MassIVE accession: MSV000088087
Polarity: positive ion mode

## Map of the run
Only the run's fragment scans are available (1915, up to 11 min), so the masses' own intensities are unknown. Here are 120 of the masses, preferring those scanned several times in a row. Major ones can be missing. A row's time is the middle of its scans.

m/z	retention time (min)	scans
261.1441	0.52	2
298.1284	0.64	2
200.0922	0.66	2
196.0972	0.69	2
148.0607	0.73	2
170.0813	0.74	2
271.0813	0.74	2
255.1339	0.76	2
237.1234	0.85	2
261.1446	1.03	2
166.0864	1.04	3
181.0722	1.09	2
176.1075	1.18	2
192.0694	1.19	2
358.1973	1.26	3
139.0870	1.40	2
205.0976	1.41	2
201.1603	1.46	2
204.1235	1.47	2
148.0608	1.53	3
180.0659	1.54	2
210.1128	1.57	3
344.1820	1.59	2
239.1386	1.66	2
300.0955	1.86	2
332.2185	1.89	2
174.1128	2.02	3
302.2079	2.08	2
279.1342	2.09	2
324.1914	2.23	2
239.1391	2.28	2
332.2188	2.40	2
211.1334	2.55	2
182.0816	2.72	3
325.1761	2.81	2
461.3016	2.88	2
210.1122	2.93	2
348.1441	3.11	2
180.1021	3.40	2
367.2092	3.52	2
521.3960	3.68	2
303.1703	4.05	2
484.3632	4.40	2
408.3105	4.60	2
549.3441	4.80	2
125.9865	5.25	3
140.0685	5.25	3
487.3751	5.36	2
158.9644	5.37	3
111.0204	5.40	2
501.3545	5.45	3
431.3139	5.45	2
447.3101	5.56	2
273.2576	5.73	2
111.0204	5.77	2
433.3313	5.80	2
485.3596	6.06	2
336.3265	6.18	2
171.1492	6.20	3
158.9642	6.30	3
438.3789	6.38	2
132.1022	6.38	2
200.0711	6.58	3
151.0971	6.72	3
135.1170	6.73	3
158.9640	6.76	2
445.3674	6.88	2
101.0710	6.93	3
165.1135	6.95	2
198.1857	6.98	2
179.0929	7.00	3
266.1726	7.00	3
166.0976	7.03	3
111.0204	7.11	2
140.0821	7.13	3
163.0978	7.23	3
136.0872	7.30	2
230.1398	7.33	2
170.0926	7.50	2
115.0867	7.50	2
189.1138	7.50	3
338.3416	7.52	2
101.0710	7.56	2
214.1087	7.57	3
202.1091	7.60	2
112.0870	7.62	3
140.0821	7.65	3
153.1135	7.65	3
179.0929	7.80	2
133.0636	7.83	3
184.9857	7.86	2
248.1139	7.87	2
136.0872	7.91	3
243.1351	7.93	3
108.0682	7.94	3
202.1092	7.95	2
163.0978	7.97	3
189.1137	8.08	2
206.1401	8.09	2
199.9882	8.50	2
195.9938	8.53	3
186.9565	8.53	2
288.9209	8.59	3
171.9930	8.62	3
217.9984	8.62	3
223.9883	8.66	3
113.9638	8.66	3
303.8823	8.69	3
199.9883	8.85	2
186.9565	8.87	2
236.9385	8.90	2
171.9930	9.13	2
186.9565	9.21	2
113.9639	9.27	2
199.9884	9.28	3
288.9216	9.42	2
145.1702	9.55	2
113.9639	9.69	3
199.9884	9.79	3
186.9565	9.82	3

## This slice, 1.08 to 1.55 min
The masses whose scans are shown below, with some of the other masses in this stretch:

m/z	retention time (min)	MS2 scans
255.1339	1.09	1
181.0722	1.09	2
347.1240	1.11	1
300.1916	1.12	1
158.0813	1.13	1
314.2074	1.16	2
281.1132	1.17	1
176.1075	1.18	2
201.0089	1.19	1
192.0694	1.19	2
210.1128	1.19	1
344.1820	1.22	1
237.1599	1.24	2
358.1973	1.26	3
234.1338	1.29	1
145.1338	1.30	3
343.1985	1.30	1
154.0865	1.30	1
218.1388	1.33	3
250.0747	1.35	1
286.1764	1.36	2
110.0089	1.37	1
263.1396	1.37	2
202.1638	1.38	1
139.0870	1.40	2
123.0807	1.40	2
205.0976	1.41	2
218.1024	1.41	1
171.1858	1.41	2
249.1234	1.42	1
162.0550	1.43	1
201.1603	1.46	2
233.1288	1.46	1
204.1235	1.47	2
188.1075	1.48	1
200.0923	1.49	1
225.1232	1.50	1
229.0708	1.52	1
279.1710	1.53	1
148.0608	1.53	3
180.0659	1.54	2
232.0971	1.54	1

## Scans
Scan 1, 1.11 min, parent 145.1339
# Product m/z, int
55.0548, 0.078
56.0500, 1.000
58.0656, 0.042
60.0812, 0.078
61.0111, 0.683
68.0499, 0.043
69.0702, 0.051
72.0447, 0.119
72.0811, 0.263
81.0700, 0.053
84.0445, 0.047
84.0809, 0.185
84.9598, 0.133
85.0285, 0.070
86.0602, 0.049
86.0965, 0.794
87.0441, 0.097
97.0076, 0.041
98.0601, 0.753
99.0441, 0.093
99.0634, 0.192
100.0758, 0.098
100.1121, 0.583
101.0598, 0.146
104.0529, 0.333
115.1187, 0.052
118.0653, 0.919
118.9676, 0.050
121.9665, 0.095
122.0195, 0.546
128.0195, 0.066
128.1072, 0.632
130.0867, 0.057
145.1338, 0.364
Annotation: Likely formula C7H16N2O ([M+H]+, ion C7H17N2O+).

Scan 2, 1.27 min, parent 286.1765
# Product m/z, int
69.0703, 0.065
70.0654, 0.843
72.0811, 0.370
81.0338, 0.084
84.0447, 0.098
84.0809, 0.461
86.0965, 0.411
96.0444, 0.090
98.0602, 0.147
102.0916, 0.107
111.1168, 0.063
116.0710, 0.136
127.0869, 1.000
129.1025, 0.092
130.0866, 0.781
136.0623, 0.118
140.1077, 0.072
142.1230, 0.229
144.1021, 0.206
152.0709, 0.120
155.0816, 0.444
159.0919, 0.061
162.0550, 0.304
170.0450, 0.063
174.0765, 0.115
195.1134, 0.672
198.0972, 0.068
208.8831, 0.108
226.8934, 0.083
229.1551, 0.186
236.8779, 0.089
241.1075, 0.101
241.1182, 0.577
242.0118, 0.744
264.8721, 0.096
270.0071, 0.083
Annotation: Likely formula C13H23N3O4 ([M+H]+, ion C13H24N3O4+).
Peaks: 241.1182 = C11H17N2O4+ | 229.1551 = C11H21N2O3+ | 195.1134 = C10H15N2O2+ | 174.0765 = C7H12NO4+ | 170.0450 = C7H8NO4+ | 159.0919 = C10H11N2+ | 155.0816 = C7H11N2O2+ | 152.0709 = C8H10NO2+ | 144.1021 = C7H14NO2+ | 142.1230 = C8H16NO+ | 140.1077 = C8H14NO+ | 130.0866 = C6H12NO2+ | 129.1025 = C6H13N2O+ | 127.0869 = C6H11N2O+ | 116.0710 = C5H10NO2+ | 111.1168 = C8H15+ | 102.0916 = C5H12NO+ | 98.0602 = C5H8NO+ | 96.0444 = C5H6NO+ | 86.0965 = C5H12N+ | 84.0809 = C5H10N+ | 84.0447 = C4H6NO+ | 81.0338 = C5H5O+ | 72.0811 = C4H10N+ | 70.0654 = C4H8N+ | 69.0703 = C5H9+

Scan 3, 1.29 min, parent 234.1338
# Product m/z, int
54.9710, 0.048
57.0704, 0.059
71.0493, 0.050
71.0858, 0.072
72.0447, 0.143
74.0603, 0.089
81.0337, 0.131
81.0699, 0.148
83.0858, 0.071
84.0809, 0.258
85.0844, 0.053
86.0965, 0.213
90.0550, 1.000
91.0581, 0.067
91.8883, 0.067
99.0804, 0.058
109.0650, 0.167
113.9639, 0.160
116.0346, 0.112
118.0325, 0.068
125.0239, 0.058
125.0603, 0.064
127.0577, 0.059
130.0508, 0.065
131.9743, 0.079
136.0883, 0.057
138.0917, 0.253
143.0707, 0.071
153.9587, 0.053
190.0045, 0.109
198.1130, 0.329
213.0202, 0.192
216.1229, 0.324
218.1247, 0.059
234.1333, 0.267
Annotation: Likely formula C10H19NO5 ([M+H]+, ion C10H20NO5+).
Ranked candidates for C10H19NO5 [M+H]+: 45% CC(O)C(C)(C)C(O)C(=O)NCCC(=O)O | 6% CC(C)(CCO)C(O)C(=O)NCCC(=O)O | 49% not listed
Peaks: 234.1333 = C10H20NO5+ (precursor) | 216.1229 = C10H18NO4+ | 198.1130 = C10H16NO3+ | 143.0707 = C7H11O3+ | 138.0917 = C8H12NO+ | 130.0508 = C5H8NO3+ | 125.0603 = C7H9O2+ | 125.0239 = C6H5O3+ | 116.0346 = C4H6NO3+ | 109.0650 = C7H9O+ | 99.0804 = C6H11O+ | 90.0550 = C3H8NO2+ | 86.0965 = C5H12N+ | 84.0809 = C5H10N+ | 83.0858 = C6H11+ | 81.0699 = C6H9+ | 81.0337 = C5H5O+ | 74.0603 = C3H8NO+ | 72.0447 = C3H6NO+ | 71.0858 = C5H11+ | 71.0493 = C4H7O+ | 57.0704 = C4H9+

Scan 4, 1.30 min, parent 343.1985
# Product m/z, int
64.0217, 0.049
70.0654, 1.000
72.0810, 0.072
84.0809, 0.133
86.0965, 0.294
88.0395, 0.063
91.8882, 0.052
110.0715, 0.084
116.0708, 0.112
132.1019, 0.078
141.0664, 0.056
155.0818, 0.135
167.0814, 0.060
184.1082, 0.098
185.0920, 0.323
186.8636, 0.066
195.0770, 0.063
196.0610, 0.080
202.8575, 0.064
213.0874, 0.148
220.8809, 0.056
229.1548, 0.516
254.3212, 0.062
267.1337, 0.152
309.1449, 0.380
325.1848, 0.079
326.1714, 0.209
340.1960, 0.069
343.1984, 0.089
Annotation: Likely formula C15H26N4O5 ([M+H]+, ion C15H27N4O5+).
Peaks: 343.1984 = C15H27N4O5+ (precursor) | 326.1714 = C15H24N3O5+ | 267.1337 = C13H19N2O4+ | 229.1548 = C11H21N2O3+ | 213.0874 = C9H13N2O4+ | 196.0610 = C9H10NO4+ | 195.0770 = C9H11N2O3+ | 185.0920 = C8H13N2O3+ | 184.1082 = C8H14N3O2+ | 167.0814 = C8H11N2O2+ | 155.0818 = C7H11N2O2+ | 141.0664 = C6H9N2O2+ | 132.1019 = C6H14NO2+ | 116.0708 = C5H10NO2+ | 110.0715 = C5H8N3+ | 88.0395 = C3H6NO2+ | 86.0965 = C5H12N+ | 84.0809 = C5H10N+ | 72.0810 = C4H10N+ | 70.0654 = C4H8N+

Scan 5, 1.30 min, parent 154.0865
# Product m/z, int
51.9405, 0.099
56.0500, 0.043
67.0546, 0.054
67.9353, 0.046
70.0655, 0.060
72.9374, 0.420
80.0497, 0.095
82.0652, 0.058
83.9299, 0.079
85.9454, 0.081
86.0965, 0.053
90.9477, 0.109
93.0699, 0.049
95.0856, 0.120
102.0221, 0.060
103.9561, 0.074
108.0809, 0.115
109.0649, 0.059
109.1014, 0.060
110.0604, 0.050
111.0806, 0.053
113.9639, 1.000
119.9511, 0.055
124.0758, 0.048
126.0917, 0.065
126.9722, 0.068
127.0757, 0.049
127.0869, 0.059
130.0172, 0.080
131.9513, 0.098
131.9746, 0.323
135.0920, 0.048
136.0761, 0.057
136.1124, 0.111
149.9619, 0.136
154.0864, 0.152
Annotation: Tentative composition C8H12NO2+. May be an in-source fragment. Some main peaks are unassigned, so the spectrum may be mixed.

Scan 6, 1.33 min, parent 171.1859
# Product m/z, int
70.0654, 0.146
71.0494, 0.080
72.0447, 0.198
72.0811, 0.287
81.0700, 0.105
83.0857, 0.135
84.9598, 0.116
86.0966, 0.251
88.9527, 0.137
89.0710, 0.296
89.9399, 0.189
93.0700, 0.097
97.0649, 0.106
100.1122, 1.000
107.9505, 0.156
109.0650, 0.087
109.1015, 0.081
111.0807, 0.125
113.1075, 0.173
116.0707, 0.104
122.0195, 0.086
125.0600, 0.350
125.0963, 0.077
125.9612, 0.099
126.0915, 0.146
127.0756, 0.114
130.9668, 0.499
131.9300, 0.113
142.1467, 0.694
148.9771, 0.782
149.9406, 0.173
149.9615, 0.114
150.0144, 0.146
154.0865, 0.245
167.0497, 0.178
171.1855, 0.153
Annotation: Ion formula C10H23N2+; adduct and structure open. This scan alone may not settle the call. Some main peaks are unassigned, so the spectrum may be mixed.

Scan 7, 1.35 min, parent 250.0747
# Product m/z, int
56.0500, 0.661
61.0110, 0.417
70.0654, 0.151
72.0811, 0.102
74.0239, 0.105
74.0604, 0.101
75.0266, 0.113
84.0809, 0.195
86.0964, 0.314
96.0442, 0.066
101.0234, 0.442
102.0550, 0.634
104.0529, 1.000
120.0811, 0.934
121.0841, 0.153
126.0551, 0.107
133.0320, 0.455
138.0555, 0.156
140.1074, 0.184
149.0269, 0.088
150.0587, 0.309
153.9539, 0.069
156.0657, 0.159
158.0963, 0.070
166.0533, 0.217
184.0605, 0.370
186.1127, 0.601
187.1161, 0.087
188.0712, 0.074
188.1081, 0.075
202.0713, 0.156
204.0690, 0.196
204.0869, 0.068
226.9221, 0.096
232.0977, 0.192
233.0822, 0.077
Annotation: Likely formula C9H15NO5S ([M+H]+, ion C9H16NO5S+).
Ranked candidates for C9H15NO5S [M+H]+: 45% N-succinyl methionine, CSCCC(NC(=O)CCC(=O)O)C(=O)O | 55% not listed
Peaks: 204.0869 = C8H14NO5+ | 204.0690 = C8H14NO3S+ | 202.0713 = C8H12NO5+ | 186.1127 = C9H16NO3+ | 184.0605 = C8H10NO4+ | 166.0533 = C5H12NO3S+ | 156.0657 = C7H10NO3+ | 150.0587 = C5H12NO2S+ | 149.0269 = C5H9O3S+ | 140.1074 = C8H14NO+ | 138.0555 = C7H8NO2+ | 133.0320 = C5H9O2S+ | 126.0551 = C6H8NO2+ | 120.0811 = C8H10N+ | 104.0529 = C4H10NS+ | 102.0550 = C4H8NO2+ | 101.0234 = C4H5O3+ | 96.0442 = C5H6NO+ | 86.0964 = C5H12N+ | 84.0809 = C5H10N+ | 75.0266 = C3H7S+ | 74.0604 = C3H8NO+ | 74.0239 = C2H4NO2+ | 72.0811 = C4H10N+ | 70.0654 = C4H8N+ | 61.0110 = C2H5S+ | 56.0500 = C3H6N+

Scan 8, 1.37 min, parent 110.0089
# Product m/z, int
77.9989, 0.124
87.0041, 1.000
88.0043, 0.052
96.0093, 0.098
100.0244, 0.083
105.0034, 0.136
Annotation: Reads as magnesium adduct ion (MgC3H4NO2+).

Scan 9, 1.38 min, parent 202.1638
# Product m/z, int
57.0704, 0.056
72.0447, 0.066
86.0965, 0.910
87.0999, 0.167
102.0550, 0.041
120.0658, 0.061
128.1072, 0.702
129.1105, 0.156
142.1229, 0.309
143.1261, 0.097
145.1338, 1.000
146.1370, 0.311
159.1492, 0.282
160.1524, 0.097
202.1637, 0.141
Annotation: Likely formula C10H20N2O2 ([M+H]+, ion C10H21N2O2+). What was isolated is the M+1 isotope of that ion.

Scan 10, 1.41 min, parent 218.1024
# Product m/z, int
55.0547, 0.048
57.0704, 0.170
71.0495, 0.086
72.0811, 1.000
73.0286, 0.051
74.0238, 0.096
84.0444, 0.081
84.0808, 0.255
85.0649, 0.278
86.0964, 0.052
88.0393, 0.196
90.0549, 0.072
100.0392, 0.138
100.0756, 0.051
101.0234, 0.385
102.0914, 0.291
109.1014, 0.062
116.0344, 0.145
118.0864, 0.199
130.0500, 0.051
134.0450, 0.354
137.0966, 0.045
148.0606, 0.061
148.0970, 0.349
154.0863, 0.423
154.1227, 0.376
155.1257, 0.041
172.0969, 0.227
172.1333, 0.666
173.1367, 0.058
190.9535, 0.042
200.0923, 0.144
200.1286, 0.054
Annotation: Likely formula C9H15NO5 ([M+H]+, ion C9H16NO5+). Class: Carboxylic acids and derivatives.
Peaks: 200.0923 = C9H14NO4+ | 172.0969 = C8H14NO3+ | 154.0863 = C8H12NO2+ | 148.0970 = C6H14NO3+ | 148.0606 = C5H10NO4+ | 134.0450 = C4H8NO4+ | 130.0500 = C5H8NO3+ | 118.0864 = C5H12NO2+ | 116.0344 = C4H6NO3+ | 109.1014 = C8H13+ | 102.0914 = C5H12NO+ | 101.0234 = C4H5O3+ | 100.0756 = C5H10NO+ | 100.0392 = C4H6NO2+ | 90.0549 = C3H8NO2+ | 88.0393 = C3H6NO2+ | 86.0964 = C5H12N+ | 85.0649 = C5H9O+ | 84.0808 = C5H10N+ | 84.0444 = C4H6NO+ | 74.0238 = C2H4NO2+ | 73.0286 = C3H5O2+ | 72.0811 = C4H10N+ | 71.0495 = C4H7O+ | 57.0704 = C4H9+ | 55.0547 = C4H7+

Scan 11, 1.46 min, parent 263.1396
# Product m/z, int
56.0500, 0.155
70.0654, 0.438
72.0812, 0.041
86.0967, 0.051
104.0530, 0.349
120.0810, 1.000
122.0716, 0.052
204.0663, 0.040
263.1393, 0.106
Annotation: [M+H]+ of C14H18N2O3; a weak lead is Prolylyphenylalanine, O=C(O)C(Cc1ccccc1)NC(=O)C1CCCN1 or something close to it.
Peaks: 263.1393 = C14H19N2O3+ (precursor) | 204.0663 = C11H10NO3+ | 120.0810 = C8H10N+ | 86.0967 = C5H12N+ | 72.0812 = C4H10N+ | 70.0654 = C4H8N+ | 56.0500 = C3H6N+

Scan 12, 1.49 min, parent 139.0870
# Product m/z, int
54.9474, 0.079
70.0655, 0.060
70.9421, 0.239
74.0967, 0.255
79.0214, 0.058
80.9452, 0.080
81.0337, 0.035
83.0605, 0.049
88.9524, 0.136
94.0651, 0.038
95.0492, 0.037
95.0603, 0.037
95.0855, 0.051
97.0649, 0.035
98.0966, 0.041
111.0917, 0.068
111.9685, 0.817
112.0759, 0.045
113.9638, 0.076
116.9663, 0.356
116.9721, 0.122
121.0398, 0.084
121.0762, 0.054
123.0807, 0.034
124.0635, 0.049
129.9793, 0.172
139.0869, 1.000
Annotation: Tentative composition C7H11N2O+. This scan alone may not settle the call. Some main peaks are unassigned, so the spectrum may be mixed.

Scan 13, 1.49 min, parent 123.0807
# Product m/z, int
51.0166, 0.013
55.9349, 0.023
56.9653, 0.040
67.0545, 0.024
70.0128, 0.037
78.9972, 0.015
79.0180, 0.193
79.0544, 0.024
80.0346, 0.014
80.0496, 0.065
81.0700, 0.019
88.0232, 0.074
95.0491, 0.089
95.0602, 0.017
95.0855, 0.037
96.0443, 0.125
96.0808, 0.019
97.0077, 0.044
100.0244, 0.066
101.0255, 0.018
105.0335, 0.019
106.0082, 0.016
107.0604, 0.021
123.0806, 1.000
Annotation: Likely formula C8H10O ([M+H]+, ion C8H11O+).

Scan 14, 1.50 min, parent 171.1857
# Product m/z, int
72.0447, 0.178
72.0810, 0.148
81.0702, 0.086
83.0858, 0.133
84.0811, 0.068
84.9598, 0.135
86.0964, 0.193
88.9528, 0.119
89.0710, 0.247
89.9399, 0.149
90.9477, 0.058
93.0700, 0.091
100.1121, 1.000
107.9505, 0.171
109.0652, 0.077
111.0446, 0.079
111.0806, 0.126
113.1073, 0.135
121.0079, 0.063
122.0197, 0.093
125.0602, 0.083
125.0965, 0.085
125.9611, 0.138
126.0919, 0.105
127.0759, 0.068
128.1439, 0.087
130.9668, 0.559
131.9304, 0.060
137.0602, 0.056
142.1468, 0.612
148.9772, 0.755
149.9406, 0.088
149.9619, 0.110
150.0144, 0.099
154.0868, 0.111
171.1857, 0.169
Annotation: Likely formula C10H22N2 ([M+H]+, ion C10H23N2+). Some main peaks are unassigned, so the spectrum may be mixed.

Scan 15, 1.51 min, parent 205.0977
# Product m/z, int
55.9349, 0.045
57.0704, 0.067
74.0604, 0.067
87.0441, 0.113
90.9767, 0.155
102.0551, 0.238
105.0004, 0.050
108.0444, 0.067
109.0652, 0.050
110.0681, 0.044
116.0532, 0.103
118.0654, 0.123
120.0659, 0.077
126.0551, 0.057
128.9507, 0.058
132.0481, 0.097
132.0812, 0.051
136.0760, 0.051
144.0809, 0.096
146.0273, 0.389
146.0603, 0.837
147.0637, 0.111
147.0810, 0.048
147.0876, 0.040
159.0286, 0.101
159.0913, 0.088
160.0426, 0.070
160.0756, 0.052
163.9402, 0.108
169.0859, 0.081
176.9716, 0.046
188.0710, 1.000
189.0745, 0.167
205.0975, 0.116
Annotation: Ion formula C11H13N2O2+; adduct and structure open.
Ranked candidates for C11H12N2O2 [M+H]+: 26% Tryptophan, NC(Cc1c[nH]c2ccccc12)C(=O)O | 74% not listed
Peaks: 205.0975 = C11H13N2O2+ (precursor) | 188.0710 = C11H10NO2+ | 160.0756 = C10H10NO+ | 159.0913 = C10H11N2+ | 147.0810 = C10H11O+ | 146.0603 = C9H8NO+ | 144.0809 = C10H10N+ | 136.0760 = C8H10NO+ | 132.0812 = C9H10N+ | 126.0551 = C6H8NO2+ | 118.0654 = C8H8N+ | 109.0652 = C7H9O+ | 108.0444 = C6H6NO+ | 102.0551 = C4H8NO2+ | 87.0441 = C4H7O2+ | 74.0604 = C3H8NO+ | 57.0704 = C4H9+

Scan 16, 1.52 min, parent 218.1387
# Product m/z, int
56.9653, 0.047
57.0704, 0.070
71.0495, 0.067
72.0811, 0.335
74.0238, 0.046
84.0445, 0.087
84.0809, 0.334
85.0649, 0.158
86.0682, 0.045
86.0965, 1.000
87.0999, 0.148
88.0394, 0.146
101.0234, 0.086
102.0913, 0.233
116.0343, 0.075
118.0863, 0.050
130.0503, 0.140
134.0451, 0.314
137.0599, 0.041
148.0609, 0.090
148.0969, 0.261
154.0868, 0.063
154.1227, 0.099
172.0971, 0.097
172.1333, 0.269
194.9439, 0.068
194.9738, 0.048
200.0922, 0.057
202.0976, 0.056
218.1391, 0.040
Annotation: Ion formula C10H20NO4+; adduct and structure open. Class: Carboxylic acids and derivatives.
Peaks: 218.1391 = C10H20NO4+ (precursor) | 172.1333 = C9H18NO2+ | 172.0971 = C8H14NO3+ | 154.1227 = C9H16NO+ | 154.0868 = C8H12NO2+ | 148.0969 = C6H14NO3+ | 148.0609 = C5H10NO4+ | 137.0599 = C8H9O2+ | 134.0451 = C4H8NO4+ | 130.0503 = C5H8NO3+ | 118.0863 = C5H12NO2+ | 116.0343 = C4H6NO3+ | 102.0913 = C5H12NO+ | 101.0234 = C4H5O3+ | 88.0394 = C3H6NO2+ | 86.0965 = C5H12N+ | 85.0649 = C5H9O+ | 84.0809 = C5H10N+ | 84.0445 = C4H6NO+ | 74.0238 = C2H4NO2+ | 72.0811 = C4H10N+ | 71.0495 = C4H7O+ | 57.0704 = C4H9+

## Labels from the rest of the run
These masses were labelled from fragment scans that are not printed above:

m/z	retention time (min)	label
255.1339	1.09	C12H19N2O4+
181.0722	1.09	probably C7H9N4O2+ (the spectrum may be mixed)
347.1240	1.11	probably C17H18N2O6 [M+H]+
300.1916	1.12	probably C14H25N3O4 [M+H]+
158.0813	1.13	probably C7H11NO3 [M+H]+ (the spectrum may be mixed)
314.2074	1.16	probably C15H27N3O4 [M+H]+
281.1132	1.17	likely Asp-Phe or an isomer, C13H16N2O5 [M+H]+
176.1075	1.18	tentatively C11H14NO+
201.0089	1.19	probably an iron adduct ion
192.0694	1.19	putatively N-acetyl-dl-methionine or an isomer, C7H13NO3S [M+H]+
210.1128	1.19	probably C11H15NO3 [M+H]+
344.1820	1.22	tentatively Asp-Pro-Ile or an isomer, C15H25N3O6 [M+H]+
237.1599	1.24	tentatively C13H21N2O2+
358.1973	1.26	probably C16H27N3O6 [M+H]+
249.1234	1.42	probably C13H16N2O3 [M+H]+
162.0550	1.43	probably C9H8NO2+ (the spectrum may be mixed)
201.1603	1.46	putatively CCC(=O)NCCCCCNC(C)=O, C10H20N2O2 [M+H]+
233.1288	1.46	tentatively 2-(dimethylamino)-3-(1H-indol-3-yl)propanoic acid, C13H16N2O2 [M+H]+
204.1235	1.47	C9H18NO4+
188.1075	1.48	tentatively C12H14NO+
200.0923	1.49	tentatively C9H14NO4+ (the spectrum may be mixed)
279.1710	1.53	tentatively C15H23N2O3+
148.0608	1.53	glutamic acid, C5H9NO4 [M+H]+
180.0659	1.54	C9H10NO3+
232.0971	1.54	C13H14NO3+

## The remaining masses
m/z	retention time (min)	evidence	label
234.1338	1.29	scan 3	probably C10H19NO5 [M+H]+
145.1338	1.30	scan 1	probably C7H16N2O [M+H]+
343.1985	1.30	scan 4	probably C15H26N4O5 [M+H]+
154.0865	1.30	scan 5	tentatively C8H12NO2+ (the spectrum may be mixed)
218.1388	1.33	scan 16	C10H20NO4+
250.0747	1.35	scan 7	probably C9H15NO5S [M+H]+
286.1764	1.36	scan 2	probably C13H23N3O4 [M+H]+
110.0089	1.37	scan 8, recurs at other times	probably a magnesium adduct ion (perhaps background, or a peak's tail)
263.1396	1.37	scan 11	tentatively Prolylyphenylalanine or an isomer, C14H18N2O3 [M+H]+
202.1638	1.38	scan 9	perhaps an isotope peak of C10H21N2O2+
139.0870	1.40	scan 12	tentatively C7H11N2O+ (the spectrum may be mixed)
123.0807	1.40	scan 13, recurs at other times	probably C8H10O [M+H]+ (perhaps background, or a peak's tail)
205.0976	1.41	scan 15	C11H13N2O2+
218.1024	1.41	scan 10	probably C9H15NO5 [M+H]+
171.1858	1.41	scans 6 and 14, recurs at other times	probably C10H22N2 [M+H]+ (the spectrum may be mixed) (perhaps background, or a peak's tail)
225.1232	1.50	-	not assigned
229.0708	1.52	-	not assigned